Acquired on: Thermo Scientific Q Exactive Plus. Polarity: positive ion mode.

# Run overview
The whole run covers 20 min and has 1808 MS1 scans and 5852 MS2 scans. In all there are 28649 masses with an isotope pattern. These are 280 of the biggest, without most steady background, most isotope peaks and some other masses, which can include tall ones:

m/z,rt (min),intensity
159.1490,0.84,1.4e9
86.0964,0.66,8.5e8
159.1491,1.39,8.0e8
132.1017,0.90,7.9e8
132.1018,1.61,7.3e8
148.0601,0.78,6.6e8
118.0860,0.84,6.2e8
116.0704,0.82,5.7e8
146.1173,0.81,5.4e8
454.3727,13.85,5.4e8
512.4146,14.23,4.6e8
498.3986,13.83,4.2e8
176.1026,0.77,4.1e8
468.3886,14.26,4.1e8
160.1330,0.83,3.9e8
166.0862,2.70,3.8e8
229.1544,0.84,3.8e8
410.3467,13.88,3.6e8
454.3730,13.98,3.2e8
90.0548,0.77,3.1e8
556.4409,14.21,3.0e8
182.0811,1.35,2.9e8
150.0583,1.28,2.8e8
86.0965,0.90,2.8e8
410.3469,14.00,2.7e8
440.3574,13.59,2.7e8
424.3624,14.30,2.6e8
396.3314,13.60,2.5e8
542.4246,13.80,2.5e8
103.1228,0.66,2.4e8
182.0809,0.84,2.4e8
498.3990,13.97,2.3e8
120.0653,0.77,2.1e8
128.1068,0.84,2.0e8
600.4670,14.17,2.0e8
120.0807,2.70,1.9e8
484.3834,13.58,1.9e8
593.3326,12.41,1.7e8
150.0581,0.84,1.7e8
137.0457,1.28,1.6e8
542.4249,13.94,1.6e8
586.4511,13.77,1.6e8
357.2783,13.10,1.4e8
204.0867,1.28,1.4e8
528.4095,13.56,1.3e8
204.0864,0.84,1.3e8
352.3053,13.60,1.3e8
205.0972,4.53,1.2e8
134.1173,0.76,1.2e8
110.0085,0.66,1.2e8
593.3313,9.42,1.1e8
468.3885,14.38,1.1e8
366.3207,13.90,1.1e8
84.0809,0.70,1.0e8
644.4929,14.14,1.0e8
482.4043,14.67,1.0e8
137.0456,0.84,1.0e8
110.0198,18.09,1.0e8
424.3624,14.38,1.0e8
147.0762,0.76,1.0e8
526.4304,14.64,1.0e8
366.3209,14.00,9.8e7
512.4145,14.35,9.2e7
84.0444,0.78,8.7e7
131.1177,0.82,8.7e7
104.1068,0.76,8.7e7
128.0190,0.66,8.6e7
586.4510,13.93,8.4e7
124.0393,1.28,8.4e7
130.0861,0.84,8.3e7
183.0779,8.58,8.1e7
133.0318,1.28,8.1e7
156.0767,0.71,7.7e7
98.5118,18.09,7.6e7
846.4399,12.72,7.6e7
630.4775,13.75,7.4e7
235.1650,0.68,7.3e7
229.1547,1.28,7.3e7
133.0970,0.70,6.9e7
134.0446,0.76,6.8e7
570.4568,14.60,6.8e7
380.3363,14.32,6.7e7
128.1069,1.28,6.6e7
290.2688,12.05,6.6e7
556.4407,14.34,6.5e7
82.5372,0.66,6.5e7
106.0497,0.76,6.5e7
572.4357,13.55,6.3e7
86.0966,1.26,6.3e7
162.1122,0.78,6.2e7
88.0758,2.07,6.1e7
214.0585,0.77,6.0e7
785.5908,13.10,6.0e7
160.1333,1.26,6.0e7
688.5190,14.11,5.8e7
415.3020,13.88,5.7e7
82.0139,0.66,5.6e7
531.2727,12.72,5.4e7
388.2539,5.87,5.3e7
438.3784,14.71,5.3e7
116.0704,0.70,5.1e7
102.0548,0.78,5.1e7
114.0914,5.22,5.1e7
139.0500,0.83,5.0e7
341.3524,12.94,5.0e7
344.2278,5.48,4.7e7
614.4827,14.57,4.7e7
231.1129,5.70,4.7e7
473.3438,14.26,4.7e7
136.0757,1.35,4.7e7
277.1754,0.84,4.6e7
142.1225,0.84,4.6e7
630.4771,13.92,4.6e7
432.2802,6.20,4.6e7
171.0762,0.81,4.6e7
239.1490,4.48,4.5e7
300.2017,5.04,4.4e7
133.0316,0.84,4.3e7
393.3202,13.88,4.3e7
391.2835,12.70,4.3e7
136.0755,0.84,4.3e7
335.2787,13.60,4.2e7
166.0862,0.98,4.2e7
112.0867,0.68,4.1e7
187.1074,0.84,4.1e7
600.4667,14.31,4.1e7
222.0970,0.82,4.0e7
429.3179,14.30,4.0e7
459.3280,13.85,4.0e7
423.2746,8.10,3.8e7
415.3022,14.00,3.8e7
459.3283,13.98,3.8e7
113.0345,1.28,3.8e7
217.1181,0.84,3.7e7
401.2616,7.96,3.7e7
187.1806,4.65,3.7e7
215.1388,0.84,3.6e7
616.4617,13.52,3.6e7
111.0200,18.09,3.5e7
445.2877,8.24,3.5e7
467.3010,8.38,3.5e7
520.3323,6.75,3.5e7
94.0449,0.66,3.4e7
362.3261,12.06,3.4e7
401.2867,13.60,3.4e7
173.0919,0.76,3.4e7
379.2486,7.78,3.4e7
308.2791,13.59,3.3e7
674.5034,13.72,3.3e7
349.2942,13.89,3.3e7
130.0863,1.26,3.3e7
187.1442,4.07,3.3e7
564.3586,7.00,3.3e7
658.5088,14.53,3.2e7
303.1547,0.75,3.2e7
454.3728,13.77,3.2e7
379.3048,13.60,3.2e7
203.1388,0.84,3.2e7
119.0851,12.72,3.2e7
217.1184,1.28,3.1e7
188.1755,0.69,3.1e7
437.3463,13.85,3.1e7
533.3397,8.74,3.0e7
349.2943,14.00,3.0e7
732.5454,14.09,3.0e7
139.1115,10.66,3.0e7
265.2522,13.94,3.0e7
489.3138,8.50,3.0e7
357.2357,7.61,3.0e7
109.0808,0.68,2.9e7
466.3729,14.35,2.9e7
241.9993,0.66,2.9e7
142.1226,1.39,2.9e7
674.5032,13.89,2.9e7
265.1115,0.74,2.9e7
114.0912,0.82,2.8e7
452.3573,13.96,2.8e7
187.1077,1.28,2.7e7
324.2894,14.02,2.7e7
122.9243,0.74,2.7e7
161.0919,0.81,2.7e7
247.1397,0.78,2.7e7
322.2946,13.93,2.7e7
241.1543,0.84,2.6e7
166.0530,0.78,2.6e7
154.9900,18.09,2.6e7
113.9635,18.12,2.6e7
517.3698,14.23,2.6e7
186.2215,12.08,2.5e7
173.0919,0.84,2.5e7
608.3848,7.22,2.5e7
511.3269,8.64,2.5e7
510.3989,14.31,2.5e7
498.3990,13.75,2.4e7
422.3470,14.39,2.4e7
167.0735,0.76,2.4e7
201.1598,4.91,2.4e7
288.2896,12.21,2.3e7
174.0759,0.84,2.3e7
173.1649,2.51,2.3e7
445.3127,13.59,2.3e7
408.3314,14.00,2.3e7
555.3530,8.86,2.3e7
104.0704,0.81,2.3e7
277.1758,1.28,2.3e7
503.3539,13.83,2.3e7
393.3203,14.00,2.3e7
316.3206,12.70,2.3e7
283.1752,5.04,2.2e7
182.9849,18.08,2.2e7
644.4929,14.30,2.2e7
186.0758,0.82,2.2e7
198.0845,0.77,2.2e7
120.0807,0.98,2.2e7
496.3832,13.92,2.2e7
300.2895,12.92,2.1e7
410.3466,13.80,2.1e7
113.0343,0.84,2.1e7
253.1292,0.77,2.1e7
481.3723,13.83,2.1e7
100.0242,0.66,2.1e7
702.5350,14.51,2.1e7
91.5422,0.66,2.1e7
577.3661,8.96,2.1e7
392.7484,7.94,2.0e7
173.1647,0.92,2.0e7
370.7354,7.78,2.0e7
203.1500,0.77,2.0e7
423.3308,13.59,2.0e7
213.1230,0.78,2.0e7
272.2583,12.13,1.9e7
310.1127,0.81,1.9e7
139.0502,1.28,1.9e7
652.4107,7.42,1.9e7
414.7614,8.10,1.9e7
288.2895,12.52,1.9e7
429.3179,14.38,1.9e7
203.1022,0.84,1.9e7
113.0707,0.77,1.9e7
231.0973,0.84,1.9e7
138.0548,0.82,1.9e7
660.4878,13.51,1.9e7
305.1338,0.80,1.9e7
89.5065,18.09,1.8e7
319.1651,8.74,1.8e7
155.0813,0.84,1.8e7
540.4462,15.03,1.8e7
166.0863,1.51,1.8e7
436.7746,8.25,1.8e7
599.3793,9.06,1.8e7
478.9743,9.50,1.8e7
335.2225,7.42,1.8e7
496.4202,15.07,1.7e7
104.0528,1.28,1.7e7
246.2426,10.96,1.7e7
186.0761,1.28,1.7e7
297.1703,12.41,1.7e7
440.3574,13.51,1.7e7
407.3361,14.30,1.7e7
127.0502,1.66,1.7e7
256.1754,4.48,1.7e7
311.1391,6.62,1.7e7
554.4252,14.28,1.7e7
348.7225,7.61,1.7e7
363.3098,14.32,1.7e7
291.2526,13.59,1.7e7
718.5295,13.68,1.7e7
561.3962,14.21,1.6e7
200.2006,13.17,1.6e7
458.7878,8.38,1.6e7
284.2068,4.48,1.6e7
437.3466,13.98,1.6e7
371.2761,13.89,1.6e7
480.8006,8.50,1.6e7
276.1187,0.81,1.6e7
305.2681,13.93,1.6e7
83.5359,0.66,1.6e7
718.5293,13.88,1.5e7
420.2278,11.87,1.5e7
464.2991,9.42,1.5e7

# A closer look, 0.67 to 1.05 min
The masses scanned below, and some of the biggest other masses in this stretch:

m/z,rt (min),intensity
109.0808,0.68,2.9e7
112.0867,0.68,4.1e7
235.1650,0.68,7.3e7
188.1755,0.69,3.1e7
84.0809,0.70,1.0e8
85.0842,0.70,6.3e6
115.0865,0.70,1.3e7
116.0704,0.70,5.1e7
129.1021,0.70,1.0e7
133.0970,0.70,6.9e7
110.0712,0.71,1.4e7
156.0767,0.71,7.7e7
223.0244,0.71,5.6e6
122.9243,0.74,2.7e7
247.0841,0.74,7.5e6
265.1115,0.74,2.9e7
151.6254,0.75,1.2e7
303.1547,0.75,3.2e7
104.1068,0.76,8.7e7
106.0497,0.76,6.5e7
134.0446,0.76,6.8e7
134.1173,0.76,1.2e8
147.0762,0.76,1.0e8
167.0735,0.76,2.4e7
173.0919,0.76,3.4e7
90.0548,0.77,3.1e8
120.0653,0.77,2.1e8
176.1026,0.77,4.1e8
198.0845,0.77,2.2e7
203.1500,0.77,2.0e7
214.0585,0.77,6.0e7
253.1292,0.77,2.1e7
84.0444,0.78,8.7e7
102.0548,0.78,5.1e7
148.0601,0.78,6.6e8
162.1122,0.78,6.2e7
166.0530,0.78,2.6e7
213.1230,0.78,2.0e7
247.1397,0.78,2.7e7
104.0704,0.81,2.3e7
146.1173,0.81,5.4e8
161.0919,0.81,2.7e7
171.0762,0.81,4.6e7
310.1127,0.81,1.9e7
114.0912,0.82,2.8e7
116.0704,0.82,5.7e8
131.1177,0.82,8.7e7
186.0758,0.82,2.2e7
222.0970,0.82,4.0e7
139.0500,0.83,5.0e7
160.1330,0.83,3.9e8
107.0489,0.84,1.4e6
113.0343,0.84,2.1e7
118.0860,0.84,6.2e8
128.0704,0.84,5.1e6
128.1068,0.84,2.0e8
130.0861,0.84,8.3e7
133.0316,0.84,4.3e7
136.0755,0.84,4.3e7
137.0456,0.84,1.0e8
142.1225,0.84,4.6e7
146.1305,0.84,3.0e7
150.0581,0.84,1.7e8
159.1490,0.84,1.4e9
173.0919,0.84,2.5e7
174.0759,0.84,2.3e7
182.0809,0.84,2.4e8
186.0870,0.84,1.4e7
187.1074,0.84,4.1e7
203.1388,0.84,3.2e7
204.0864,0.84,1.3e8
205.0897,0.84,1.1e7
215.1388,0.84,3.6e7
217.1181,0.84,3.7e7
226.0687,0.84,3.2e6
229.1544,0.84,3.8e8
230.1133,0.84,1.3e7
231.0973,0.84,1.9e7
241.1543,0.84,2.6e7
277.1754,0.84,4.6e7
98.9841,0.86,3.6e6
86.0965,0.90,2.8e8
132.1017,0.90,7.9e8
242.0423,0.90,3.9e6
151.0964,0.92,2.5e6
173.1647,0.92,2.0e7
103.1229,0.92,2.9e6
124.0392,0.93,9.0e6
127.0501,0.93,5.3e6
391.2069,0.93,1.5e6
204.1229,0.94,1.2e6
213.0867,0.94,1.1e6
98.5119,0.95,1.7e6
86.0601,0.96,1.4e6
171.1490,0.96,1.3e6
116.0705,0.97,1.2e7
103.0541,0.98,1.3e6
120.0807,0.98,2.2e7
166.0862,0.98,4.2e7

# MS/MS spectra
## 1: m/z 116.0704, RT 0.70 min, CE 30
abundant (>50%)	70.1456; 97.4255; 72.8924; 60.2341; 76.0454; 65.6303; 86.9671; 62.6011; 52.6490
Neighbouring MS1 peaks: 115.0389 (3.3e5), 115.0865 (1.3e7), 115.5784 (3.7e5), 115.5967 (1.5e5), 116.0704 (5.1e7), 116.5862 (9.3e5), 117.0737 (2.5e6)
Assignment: Composition C5H10NO2+; not identified further. Possibly formed in the source. Much of the strong signal is not assigned to this ion.

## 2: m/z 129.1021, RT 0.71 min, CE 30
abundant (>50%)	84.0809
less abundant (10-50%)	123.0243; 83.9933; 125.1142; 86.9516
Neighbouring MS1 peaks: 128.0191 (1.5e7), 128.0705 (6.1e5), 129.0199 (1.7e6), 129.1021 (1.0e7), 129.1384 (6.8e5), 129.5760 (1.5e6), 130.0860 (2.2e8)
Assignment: C6H13N2O+; most likely C6H12N2O as [M+H]+. No structure assigned.
Chance of each structure for C6H12N2O [M+H]+: NC1CCCCNC1=O (33%); other (67%)
Peak assignments: 84.0809: C5H10N+ loss of CH3NO

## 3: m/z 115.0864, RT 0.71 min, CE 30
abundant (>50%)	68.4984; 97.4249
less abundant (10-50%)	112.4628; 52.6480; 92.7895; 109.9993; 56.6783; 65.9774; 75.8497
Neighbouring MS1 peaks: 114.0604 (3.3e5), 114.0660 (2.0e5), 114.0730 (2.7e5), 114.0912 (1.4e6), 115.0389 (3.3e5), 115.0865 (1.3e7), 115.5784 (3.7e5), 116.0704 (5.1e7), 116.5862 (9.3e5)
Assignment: Composition C5H11N2O+; not identified further. Another ion of the same compound would help confirm this. Much of the strong signal is not assigned to this ion.

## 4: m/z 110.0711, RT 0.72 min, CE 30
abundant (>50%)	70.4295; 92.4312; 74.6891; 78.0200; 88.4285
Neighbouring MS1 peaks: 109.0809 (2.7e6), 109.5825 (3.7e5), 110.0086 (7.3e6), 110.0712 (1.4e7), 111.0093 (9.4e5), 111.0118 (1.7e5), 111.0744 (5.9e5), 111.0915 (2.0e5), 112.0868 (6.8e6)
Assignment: Composition C5H8N3+; not identified further. Possibly formed in the source. Much of the strong signal is not assigned to this ion.

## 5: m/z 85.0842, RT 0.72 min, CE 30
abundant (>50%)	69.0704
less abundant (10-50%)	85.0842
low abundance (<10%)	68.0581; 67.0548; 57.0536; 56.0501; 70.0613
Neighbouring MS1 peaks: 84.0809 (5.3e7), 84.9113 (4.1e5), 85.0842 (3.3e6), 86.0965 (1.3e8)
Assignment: Composition C5H10N+; not identified further. The selected precursor is its M+1 isotope peak.

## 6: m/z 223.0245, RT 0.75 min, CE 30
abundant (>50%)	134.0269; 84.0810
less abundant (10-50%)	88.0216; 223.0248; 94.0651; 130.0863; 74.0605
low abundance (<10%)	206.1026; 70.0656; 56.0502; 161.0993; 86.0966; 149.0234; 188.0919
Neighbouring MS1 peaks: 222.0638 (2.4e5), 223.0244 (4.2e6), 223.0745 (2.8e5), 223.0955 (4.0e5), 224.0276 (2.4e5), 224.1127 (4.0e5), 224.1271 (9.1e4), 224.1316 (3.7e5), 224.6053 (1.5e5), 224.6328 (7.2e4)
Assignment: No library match. No confident formula. By mass alone: 74.0605 C3H8NO+.

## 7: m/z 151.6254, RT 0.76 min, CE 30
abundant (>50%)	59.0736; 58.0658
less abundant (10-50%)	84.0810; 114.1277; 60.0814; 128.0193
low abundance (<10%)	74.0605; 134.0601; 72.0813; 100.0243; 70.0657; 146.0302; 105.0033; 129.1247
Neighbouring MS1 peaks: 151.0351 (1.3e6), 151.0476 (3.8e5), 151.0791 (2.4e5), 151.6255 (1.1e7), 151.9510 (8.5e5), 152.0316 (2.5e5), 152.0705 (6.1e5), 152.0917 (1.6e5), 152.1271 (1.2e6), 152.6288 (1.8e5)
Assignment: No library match. No confident formula.

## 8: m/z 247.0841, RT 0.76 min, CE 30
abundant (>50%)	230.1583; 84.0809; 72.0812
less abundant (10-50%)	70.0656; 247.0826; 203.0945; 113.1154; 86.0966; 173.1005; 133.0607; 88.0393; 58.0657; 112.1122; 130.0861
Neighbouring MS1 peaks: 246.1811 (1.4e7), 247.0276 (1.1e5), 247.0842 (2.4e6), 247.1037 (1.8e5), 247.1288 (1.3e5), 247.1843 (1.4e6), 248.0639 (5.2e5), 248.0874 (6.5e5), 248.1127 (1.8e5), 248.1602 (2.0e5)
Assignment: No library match. No confident formula. Precursor loses CO2 to 203.0945. By mass alone: 130.0861 C6H12NO2+, 112.1122 C7H14N+, 88.0393 C3H6NO2+, 86.0966 C5H12N+, 84.0809 C5H10N+, 72.0812 C4H10N+, 70.0656 C4H8N+, 58.0657 C3H8N+. Possible markers: 86.0966 (leucine or isoleucine immonium), 84.0809 (lysine or pipecolate immonium), 70.0656 (proline immonium).

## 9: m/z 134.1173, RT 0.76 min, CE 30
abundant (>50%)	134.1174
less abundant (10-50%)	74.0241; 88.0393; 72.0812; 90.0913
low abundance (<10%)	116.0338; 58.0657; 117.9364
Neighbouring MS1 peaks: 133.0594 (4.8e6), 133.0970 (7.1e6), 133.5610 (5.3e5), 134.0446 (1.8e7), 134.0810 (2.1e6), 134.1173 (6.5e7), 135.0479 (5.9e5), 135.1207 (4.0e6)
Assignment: Tentative composition C6H16NO2+.

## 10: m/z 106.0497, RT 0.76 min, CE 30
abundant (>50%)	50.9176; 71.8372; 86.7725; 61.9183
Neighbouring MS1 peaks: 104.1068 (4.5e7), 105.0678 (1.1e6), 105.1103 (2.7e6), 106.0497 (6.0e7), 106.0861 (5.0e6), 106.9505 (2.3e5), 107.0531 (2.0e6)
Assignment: Tentative composition C3H8NO3+. This scan alone may not settle the call. Much of the strong signal is not assigned to this ion.

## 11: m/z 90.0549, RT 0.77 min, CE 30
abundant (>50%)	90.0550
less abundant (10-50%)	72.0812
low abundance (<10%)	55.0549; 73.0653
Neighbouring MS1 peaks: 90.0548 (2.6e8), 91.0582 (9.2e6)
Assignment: Composition C3H8NO2+; not identified further.

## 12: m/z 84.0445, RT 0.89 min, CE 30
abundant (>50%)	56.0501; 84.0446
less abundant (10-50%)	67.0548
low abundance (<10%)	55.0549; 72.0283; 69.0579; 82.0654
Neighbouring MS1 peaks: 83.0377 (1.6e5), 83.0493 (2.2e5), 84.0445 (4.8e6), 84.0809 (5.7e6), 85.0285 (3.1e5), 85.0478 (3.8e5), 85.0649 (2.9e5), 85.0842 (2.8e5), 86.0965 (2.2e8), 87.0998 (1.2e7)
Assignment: C4H6NO+; most likely C4H5NO as [M+H]+. No structure assigned. The spectrum may be mixed.
Peak assignments: 56.0501: C3H6N+ loss of CO; 84.0446: precursor

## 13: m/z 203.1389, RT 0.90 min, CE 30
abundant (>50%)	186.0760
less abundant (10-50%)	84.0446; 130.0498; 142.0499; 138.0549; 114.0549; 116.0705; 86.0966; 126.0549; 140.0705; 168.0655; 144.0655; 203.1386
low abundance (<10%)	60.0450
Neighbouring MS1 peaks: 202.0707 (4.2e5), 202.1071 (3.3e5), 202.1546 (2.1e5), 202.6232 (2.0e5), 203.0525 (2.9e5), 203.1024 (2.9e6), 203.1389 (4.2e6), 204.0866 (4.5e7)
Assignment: Composition C9H19N2O3+; not identified further. Likely class: Carboxylic acids and derivatives.
Peak assignments: 60.0450: C2H6NO+; 84.0446: C4H6NO+; 86.0966: C5H12N+; 114.0549: C5H8NO2+ loss of C4H11NO; 116.0705: C5H10NO2+ loss of C4H9NO; 126.0549: C6H8NO2+; 130.0498: C5H8NO3+ loss of C4H11N; 140.0705: C7H10NO2+; 144.0655: C6H10NO3+ loss of C3H9N; 203.1386: precursor

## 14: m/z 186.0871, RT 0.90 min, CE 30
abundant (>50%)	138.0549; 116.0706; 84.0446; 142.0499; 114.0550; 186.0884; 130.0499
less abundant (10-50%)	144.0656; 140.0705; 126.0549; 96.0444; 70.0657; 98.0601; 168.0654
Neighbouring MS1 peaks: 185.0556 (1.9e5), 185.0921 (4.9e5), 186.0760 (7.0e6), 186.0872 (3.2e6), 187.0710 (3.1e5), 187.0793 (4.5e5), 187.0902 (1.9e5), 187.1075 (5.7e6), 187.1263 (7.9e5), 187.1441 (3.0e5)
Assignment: Composition C7H12N3O3+; not identified further. The spectrum may be mixed.
Peak assignments: 70.0657: C4H8N+; 84.0446: C4H6NO+; 96.0444: C5H6NO+ loss of C2H6N2O2; 98.0601: C5H8NO+ loss of C2H4N2O2; 114.0550: C5H8NO2+ loss of C2H4N2O; 116.0706: C5H10NO2+ loss of C2H2N2O; 126.0549: C6H8NO2+ loss of CH4N2O; 130.0499: C5H8NO3+ loss of C2H4N2; 142.0499: C6H8NO3+ loss of CH4N2; 144.0656: C6H10NO3+ loss of CH2N2; 186.0884: precursor

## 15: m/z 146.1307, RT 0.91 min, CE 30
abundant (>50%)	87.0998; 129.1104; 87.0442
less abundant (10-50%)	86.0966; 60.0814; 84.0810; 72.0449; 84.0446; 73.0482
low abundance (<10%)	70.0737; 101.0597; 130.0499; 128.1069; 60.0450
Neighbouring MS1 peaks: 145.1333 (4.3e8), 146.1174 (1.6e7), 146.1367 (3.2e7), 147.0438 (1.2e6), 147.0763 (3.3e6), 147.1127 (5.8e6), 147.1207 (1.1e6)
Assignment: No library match. No confident formula. By mass alone: 86.0966 C5H12N+, 84.0810 C5H10N+, 72.0449 C3H6NO+, 60.0814 C3H10N+, 60.0450 C2H6NO+. Possible markers: 86.0966 (leucine or isoleucine immonium), 84.0810 (lysine or pipecolate immonium). The spectrum may be mixed.

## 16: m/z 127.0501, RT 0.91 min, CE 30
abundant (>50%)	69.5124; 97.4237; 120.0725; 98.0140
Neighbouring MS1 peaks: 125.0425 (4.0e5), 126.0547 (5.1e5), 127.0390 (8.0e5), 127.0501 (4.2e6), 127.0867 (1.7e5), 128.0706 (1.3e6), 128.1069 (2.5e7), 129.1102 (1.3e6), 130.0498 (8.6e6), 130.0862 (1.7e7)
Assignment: Tentative composition C5H7N2O2+. This scan alone may not settle the call. Much of the strong signal is not assigned to this ion.

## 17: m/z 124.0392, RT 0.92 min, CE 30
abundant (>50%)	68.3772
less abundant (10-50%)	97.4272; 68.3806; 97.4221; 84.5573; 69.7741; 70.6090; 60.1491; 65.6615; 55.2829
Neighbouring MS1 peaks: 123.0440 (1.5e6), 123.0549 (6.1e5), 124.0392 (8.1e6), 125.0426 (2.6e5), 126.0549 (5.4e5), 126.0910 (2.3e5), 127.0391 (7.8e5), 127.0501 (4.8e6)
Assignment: Tentative composition C6H6NO2+. This scan alone may not settle the call. Much of the strong signal is not assigned to this ion.

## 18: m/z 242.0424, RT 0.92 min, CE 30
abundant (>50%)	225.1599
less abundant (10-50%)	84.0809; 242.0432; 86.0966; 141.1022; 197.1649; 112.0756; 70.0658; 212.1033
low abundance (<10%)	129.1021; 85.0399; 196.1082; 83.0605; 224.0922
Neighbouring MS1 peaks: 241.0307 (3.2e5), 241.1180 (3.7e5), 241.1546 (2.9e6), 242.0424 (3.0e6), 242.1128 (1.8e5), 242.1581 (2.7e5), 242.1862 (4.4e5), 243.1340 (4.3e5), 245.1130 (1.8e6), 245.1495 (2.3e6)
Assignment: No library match. No confident formula. By mass alone: 86.0966 C5H12N+, 85.0399 C3H5N2O+, 84.0809 C5H10N+, 83.0605 C4H7N2+, 70.0658 C4H8N+. Possible markers: 86.0966 (leucine or isoleucine immonium), 84.0809 (lysine or pipecolate immonium).

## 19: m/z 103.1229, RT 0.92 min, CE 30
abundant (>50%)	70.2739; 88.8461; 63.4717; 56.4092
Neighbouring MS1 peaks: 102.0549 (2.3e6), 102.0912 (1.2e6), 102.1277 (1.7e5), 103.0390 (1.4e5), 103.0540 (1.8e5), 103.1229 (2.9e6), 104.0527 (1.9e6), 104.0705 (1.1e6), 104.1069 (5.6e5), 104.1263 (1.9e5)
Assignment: Tentative composition C5H15N2+. This scan alone may not settle the call. Much of the strong signal is not assigned to this ion.

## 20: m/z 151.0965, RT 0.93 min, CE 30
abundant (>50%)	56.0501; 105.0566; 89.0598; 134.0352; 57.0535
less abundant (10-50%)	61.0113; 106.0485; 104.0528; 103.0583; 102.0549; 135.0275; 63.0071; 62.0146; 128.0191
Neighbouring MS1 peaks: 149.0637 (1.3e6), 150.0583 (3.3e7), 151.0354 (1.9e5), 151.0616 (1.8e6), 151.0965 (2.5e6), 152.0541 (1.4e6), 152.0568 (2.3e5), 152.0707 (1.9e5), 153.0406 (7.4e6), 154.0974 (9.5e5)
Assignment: Composition C6H15O4+; not identified further. Much of the strong signal is not assigned to this ion.

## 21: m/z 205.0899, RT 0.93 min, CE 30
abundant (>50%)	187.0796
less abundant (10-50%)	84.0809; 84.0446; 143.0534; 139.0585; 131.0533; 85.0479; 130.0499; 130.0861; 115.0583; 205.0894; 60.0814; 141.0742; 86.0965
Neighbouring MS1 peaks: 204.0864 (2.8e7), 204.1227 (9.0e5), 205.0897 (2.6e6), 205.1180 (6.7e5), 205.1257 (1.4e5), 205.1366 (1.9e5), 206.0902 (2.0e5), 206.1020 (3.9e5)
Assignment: Composition C8H14NO5+; not identified further. The selected precursor is its M+1 isotope peak.

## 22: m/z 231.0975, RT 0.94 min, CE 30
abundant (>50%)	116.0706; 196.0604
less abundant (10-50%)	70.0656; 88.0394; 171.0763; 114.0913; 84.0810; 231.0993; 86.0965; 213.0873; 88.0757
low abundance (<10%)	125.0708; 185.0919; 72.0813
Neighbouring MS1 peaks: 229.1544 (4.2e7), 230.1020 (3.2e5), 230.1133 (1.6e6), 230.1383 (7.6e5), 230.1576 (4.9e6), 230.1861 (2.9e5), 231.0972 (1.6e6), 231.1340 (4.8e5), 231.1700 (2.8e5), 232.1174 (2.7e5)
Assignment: [M+H]+ of C9H14N2O5; a weak lead is Aspartyl-proline, NC(CC(=O)O)C(=O)N1CCCC1C(=O)O or something close to it. Likely class: Carboxylic acids and derivatives.
Peak assignments: 70.0656: C4H8N+; 72.0813: C4H10N+; 84.0810: C5H10N+; 86.0965: C5H12N+; 88.0394: C3H6NO2+; 88.0757: C4H10NO+; 114.0913: C6H12NO+; 116.0706: C5H10NO2+; 125.0708: C6H9N2O+; 171.0763: C7H11N2O3+ loss of C2H4O2; 185.0919: C8H13N2O3+ loss of CH2O2; 196.0604: C9H10NO4+ loss of H2O + NH3; 213.0873: C9H13N2O4+ loss of H2O; 231.0993: precursor

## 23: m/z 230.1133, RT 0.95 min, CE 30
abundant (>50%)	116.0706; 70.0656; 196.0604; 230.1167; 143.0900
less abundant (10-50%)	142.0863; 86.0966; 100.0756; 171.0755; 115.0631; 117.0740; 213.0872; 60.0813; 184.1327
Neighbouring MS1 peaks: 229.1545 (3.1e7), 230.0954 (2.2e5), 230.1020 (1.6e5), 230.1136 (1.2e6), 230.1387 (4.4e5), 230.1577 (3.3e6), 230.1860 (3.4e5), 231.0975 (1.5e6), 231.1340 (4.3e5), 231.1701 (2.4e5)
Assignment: Tentative composition C9H16N3O4+. The spectrum may be mixed.
Chance of each structure for C9H15N3O4 [M+H]+: asparagylproline, NC(=O)CC(N)C(=O)N1CCCC1C(=O)O (39%); H-Gly-Gly-Pro-OH, NCC(=O)NCC(=O)N1CCCC1C(=O)O (4%); other (57%)
Peak assignments: 60.0813: C3H10N+; 70.0656: C4H8N+; 86.0966: C5H12N+; 100.0756: C5H10NO+; 116.0706: C5H10NO2+; 142.0863: C7H12NO2+ loss of C2H4N2O2; 171.0755: C7H11N2O3+ loss of C2H5NO; 213.0872: C9H13N2O4+ loss of NH3

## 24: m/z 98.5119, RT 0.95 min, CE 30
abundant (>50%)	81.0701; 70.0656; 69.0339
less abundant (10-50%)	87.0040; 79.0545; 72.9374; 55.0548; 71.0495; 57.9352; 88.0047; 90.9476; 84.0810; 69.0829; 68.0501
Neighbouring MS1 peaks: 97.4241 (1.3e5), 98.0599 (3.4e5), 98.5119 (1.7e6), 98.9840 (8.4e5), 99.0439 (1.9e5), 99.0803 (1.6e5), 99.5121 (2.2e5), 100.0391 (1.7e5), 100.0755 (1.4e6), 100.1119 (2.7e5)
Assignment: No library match. No confident formula. The spectrum may be mixed.

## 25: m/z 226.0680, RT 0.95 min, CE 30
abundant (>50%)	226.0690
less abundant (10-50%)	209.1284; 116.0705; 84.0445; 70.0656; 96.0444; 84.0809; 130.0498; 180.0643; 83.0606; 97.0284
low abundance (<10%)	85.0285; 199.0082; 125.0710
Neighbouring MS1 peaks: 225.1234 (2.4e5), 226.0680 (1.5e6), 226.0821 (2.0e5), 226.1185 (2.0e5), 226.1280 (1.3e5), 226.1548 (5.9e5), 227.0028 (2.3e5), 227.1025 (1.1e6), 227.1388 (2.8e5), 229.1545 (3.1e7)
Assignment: Tentative composition C8H13NNaO5+.
Peak assignments: 70.0656: C4H8N+; 84.0445: C4H6NO+; 84.0809: C5H10N+; 85.0285: C4H5O2+; 96.0444: C5H6NO+; 97.0284: C5H5O2+; 116.0705: C5H10NO2+; 130.0498: C5H8NO3+ loss of C3H5NaO2; 226.0690: precursor

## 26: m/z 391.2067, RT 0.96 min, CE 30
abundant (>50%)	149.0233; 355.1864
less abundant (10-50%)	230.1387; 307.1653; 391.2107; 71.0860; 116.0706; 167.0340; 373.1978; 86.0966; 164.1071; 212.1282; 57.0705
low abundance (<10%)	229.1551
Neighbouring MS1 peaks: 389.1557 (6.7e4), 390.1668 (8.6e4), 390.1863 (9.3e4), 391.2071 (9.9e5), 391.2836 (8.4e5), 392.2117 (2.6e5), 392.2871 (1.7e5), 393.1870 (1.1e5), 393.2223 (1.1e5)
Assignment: Tentative composition C17H31N2O8+. This spectrum alone may not be enough to confirm it.
Peak assignments: 57.0705: C4H9+; 71.0860: C5H11+; 86.0966: C5H12N+; 116.0706: C5H10NO2+; 149.0233: C8H5O3+; 164.1071: C10H14NO+; 167.0340: C8H7O4+; 212.1282: C11H18NO3+; 229.1551: C11H21N2O3+; 230.1387: C11H20NO4+; 307.1653: C16H23N2O4+; 355.1864: C17H27N2O6+ loss of 2 H2O; 373.1978: C17H29N2O7+ loss of H2O; 391.2107: precursor

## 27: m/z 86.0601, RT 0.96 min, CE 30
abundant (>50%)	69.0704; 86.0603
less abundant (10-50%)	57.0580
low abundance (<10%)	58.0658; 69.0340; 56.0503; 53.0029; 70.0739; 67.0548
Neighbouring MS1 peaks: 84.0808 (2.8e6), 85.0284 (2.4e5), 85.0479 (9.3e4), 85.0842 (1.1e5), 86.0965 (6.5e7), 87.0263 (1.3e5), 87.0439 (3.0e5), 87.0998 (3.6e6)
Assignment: C4H8NO+; most likely C4H7NO as [M+H]+. No structure assigned. The spectrum may be mixed.

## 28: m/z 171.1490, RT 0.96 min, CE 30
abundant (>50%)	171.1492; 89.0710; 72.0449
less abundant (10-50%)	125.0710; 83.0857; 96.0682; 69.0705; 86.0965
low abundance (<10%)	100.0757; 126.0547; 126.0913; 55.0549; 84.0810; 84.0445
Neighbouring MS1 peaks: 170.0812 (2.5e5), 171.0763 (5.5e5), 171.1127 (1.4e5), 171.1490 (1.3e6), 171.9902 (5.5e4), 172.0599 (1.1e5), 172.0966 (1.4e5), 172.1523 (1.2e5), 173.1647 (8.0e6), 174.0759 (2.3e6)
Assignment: C9H19N2O+; most likely C9H18N2O as [M+H]+. No structure assigned.
Chance of each structure for C9H18N2O [M+H]+: 3-Cyclohexyl-1,1-dimethylurea, CN(C)C(=O)NC1CCCCC1 (18%); other (82%)
Peak assignments: 55.0549: C4H7+; 69.0705: C5H9+; 72.0449: C3H6NO+ loss of C6H13N; 83.0857: C6H11+ loss of C3H8N2O; 84.0445: C4H6NO+ loss of C5H13N; 84.0810: C5H10N+ loss of C4H9NO; 86.0965: C5H12N+ loss of C4H7NO; 89.0710: C3H9N2O+ loss of C6H10; 100.0757: C5H10NO+ loss of C4H9N; 126.0913: C7H12NO+ loss of C2H7N; 171.1492: precursor

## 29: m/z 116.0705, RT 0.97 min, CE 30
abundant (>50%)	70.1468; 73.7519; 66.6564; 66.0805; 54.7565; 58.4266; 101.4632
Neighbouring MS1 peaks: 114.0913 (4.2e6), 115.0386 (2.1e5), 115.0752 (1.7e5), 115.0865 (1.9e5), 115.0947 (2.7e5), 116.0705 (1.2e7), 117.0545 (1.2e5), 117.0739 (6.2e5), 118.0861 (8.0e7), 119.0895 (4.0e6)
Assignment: Tentative composition C5H10NO2+. This scan alone may not settle the call. Much of the strong signal is not assigned to this ion.

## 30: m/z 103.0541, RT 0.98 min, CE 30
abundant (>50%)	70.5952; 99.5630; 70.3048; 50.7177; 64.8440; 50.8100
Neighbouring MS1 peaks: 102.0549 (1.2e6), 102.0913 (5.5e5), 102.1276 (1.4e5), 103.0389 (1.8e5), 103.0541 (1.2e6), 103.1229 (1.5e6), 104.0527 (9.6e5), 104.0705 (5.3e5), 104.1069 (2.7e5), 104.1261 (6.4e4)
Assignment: Composition C8H7+; not identified further. Possibly formed in the source. Much of the strong signal is not assigned to this ion. The spectrum may be mixed.

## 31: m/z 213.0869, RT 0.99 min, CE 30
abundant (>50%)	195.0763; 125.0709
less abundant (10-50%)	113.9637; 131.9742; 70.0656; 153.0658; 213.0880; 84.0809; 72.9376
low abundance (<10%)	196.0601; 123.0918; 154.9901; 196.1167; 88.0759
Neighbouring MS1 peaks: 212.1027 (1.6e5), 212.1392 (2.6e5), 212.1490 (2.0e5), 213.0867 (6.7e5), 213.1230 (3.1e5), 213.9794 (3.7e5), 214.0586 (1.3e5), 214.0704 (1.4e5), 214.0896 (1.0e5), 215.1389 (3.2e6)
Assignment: [M+H]+ of C9H12N2O4; a weak lead is O=C(O)CC1NC(=O)C2CCCN2C1=O or something close to it.
Chance of each structure for C9H12N2O4 [M+H]+: O=C(O)CC1NC(=O)C2CCCN2C1=O (40%); other (60%)
Peak assignments: 70.0656: C4H8N+; 84.0809: C5H10N+; 88.0759: C4H10NO+; 123.0918: C7H11N2+ loss of C2H2O4; 125.0709: C6H9N2O+ loss of C3H4O3; 153.0658: C7H9N2O2+ loss of C2H4O2; 195.0763: C9H11N2O3+ loss of H2O; 196.0601: C9H10NO4+ loss of NH3; 213.0880: precursor

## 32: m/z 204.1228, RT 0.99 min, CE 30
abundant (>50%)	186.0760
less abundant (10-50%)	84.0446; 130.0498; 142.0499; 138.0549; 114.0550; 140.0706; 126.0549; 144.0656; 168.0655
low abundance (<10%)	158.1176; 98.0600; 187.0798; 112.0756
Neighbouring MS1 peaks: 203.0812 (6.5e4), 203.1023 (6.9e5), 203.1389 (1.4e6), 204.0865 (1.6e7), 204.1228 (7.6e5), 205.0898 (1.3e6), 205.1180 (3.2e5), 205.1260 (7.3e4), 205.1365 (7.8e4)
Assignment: Composition C9H18NO4+; not identified further. Likely class: Carboxylic acids and derivatives. The spectrum may be mixed.
Peak assignments: 84.0446: C4H6NO+; 98.0600: C5H8NO+; 112.0756: C6H10NO+ loss of C3H8O3; 114.0550: C5H8NO2+ loss of C4H10O2; 126.0549: C6H8NO2+; 130.0498: C5H8NO3+ loss of C4H10O; 138.0549: C7H8NO2+; 140.0706: C7H10NO2+; 142.0499: C6H8NO3+; 144.0656: C6H10NO3+ loss of C3H8O; 158.1176: C8H16NO2+ loss of CH2O2

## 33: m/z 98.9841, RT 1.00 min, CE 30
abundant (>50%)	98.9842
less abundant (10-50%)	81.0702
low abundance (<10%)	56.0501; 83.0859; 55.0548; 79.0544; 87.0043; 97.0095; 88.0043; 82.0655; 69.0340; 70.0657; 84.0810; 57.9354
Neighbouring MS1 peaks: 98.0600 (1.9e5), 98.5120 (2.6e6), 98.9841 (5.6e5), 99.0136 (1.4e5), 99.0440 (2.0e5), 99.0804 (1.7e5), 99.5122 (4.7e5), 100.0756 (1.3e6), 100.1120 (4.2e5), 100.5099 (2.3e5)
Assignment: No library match. No confident formula. The spectrum may be mixed.

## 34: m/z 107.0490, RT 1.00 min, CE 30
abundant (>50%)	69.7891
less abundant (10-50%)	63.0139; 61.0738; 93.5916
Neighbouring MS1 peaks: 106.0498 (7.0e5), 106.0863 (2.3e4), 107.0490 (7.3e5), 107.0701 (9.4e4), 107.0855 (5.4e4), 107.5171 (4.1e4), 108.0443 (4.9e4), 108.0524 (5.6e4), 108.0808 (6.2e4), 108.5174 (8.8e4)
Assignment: Tentative composition C7H7O+. Possibly formed in the source. Much of the strong signal is not assigned to this ion.

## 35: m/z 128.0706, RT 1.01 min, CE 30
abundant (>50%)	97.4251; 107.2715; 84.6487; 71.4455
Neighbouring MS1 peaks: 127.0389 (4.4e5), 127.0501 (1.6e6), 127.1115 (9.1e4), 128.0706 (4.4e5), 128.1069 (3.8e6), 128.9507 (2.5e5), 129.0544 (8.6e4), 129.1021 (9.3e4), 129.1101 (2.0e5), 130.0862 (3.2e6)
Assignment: Tentative composition C6H10NO2+. This scan alone may not settle the call. Much of the strong signal is not assigned to this ion. The spectrum may be mixed.

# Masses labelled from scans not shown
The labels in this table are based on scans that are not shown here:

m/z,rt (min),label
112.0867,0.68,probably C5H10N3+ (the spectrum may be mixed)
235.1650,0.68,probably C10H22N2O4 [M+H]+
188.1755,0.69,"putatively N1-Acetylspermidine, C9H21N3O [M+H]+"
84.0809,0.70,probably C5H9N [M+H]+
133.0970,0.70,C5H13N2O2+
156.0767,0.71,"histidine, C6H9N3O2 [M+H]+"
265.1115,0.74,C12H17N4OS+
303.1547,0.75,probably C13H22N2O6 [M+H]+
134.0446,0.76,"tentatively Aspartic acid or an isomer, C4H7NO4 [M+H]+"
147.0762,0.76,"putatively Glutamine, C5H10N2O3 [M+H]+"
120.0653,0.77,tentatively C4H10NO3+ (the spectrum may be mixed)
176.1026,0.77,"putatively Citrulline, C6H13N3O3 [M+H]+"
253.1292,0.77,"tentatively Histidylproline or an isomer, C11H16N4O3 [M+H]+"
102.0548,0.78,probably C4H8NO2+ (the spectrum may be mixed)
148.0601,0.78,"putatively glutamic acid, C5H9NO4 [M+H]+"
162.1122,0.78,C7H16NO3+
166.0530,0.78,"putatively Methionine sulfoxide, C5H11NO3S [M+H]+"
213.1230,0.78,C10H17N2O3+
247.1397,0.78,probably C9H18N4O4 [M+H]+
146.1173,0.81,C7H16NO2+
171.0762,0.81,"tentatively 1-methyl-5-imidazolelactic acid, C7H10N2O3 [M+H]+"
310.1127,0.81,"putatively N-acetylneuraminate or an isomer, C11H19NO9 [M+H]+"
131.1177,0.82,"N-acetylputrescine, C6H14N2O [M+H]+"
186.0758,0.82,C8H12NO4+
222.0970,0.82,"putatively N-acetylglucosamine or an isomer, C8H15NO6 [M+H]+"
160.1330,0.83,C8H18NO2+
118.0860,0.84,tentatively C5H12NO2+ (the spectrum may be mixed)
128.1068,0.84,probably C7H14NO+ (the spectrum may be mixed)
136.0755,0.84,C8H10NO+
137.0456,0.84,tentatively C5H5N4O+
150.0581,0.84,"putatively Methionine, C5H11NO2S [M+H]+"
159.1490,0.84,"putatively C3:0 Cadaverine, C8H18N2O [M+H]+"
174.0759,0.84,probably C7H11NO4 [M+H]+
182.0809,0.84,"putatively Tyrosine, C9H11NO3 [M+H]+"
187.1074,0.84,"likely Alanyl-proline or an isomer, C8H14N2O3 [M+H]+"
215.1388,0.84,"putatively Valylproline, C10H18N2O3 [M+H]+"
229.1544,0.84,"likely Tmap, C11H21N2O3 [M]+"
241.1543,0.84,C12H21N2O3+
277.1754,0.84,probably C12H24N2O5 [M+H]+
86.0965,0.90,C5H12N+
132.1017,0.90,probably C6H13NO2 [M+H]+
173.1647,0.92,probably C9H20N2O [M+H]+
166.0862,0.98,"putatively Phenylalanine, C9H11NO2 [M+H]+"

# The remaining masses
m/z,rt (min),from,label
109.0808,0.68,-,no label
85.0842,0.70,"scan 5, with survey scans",probably an isotope peak of 84.0809
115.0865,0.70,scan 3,probably C5H11N2O+ (the spectrum may be mixed)
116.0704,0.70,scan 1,probably C5H10NO2+ (the spectrum may be mixed)
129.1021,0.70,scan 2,probably C6H12N2O [M+H]+
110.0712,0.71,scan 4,probably C5H8N3+ (the spectrum may be mixed)
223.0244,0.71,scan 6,no label
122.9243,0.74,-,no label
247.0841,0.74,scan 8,no label
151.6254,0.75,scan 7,no label
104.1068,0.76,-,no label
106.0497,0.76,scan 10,tentatively C3H8NO3+ (the spectrum may be mixed)
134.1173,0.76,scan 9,tentatively C6H16NO2+
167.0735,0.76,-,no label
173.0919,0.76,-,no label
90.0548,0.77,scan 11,probably C3H8NO2+
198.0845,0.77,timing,probably [M+Na]+ of the molecule that gives 176.1026 (putatively Citrulline)
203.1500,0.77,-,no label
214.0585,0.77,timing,probably [M+K]+ of the molecule that gives 176.1026 (putatively Citrulline)
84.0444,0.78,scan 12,probably C4H5NO [M+H]+ (the spectrum may be mixed)
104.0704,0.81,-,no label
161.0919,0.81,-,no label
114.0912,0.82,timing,probably [M+H-NH3]+ of the molecule that gives 131.1177 (N-acetylputrescine)
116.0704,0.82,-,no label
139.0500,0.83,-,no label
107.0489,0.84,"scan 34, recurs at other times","tentatively C7H7O+ (the spectrum may be mixed) (perhaps background, or a peak's tail)"
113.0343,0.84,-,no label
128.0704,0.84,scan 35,tentatively C6H10NO2+ (the spectrum may be mixed)
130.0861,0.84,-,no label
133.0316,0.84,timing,probably [M+H-NH3]+ of the molecule that gives 150.0581 (putatively Methionine)
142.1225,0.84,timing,probably [M+H-NH3]+ of the molecule that gives 159.1490 (putatively C3:0 Cadaverine)
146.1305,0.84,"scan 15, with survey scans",probably an isotope peak of 145.1332
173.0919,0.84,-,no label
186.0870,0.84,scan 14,C7H12N3O3+ (the spectrum may be mixed)
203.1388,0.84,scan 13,C9H19N2O3+
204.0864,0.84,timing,probably [M+H-H2O]+ of the molecule that gives 222.0970 (putatively N-acetylglucosamine or an isomer)
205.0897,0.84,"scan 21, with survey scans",probably an isotope peak of 204.0864
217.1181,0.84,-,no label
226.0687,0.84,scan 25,tentatively C8H13NNaO5+
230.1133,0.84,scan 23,tentatively C9H16N3O4+ (the spectrum may be mixed)
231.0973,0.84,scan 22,"tentatively Aspartyl-proline or an isomer, C9H14N2O5 [M+H]+"
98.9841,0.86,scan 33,no label
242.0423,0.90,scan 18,no label
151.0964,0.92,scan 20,probably C6H15O4+ (the spectrum may be mixed)
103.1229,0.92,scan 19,tentatively C5H15N2+ (the spectrum may be mixed)
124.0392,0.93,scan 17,tentatively C6H6NO2+ (the spectrum may be mixed)
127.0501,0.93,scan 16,tentatively C5H7N2O2+ (the spectrum may be mixed)
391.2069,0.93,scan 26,tentatively C17H31N2O8+
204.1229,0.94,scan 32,C9H18NO4+ (the spectrum may be mixed)
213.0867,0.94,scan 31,"tentatively O=C(O)CC1NC(=O)C2CCCN2C1=O or an isomer, C9H12N2O4 [M+H]+"
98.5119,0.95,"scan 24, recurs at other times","no label (perhaps background, or a peak's tail)"
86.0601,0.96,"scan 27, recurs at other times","probably C4H7NO [M+H]+ (the spectrum may be mixed) (perhaps background, or a peak's tail)"
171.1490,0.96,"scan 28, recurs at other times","probably C9H18N2O [M+H]+ (perhaps background, or a peak's tail)"
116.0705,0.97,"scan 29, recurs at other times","tentatively C5H10NO2+ (the spectrum may be mixed) (perhaps background, or a peak's tail)"
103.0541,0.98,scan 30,probably C8H7+ (the spectrum may be mixed)
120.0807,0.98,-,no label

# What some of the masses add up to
- At 0.77 min, 3 masses probably come from one molecule, putatively Citrulline (C6H13N3O3): 176.1026 [M+H]+, 198.0845 [M+Na]+ and 214.0585 [M+K]+.
- At 0.82 min, 2 masses probably come from one molecule, N-acetylputrescine (C6H14N2O): 131.1177 [M+H]+ and 114.0912 [M+H-NH3]+.
- At 0.82 min, 2 masses probably come from one molecule, putatively N-acetylglucosamine or an isomer (C8H15NO6): 222.0970 [M+H]+ and 204.0864 [M+H-H2O]+.
- At 0.84 min, 2 masses probably come from one molecule, putatively C3:0 Cadaverine (C8H18N2O): 159.1490 [M+H]+ and 142.1225 [M+H-NH3]+.
- At 0.84 min, 2 masses probably come from one molecule, putatively Methionine (C5H11NO2S): 150.0581 [M+H]+ and 133.0316 [M+H-NH3]+.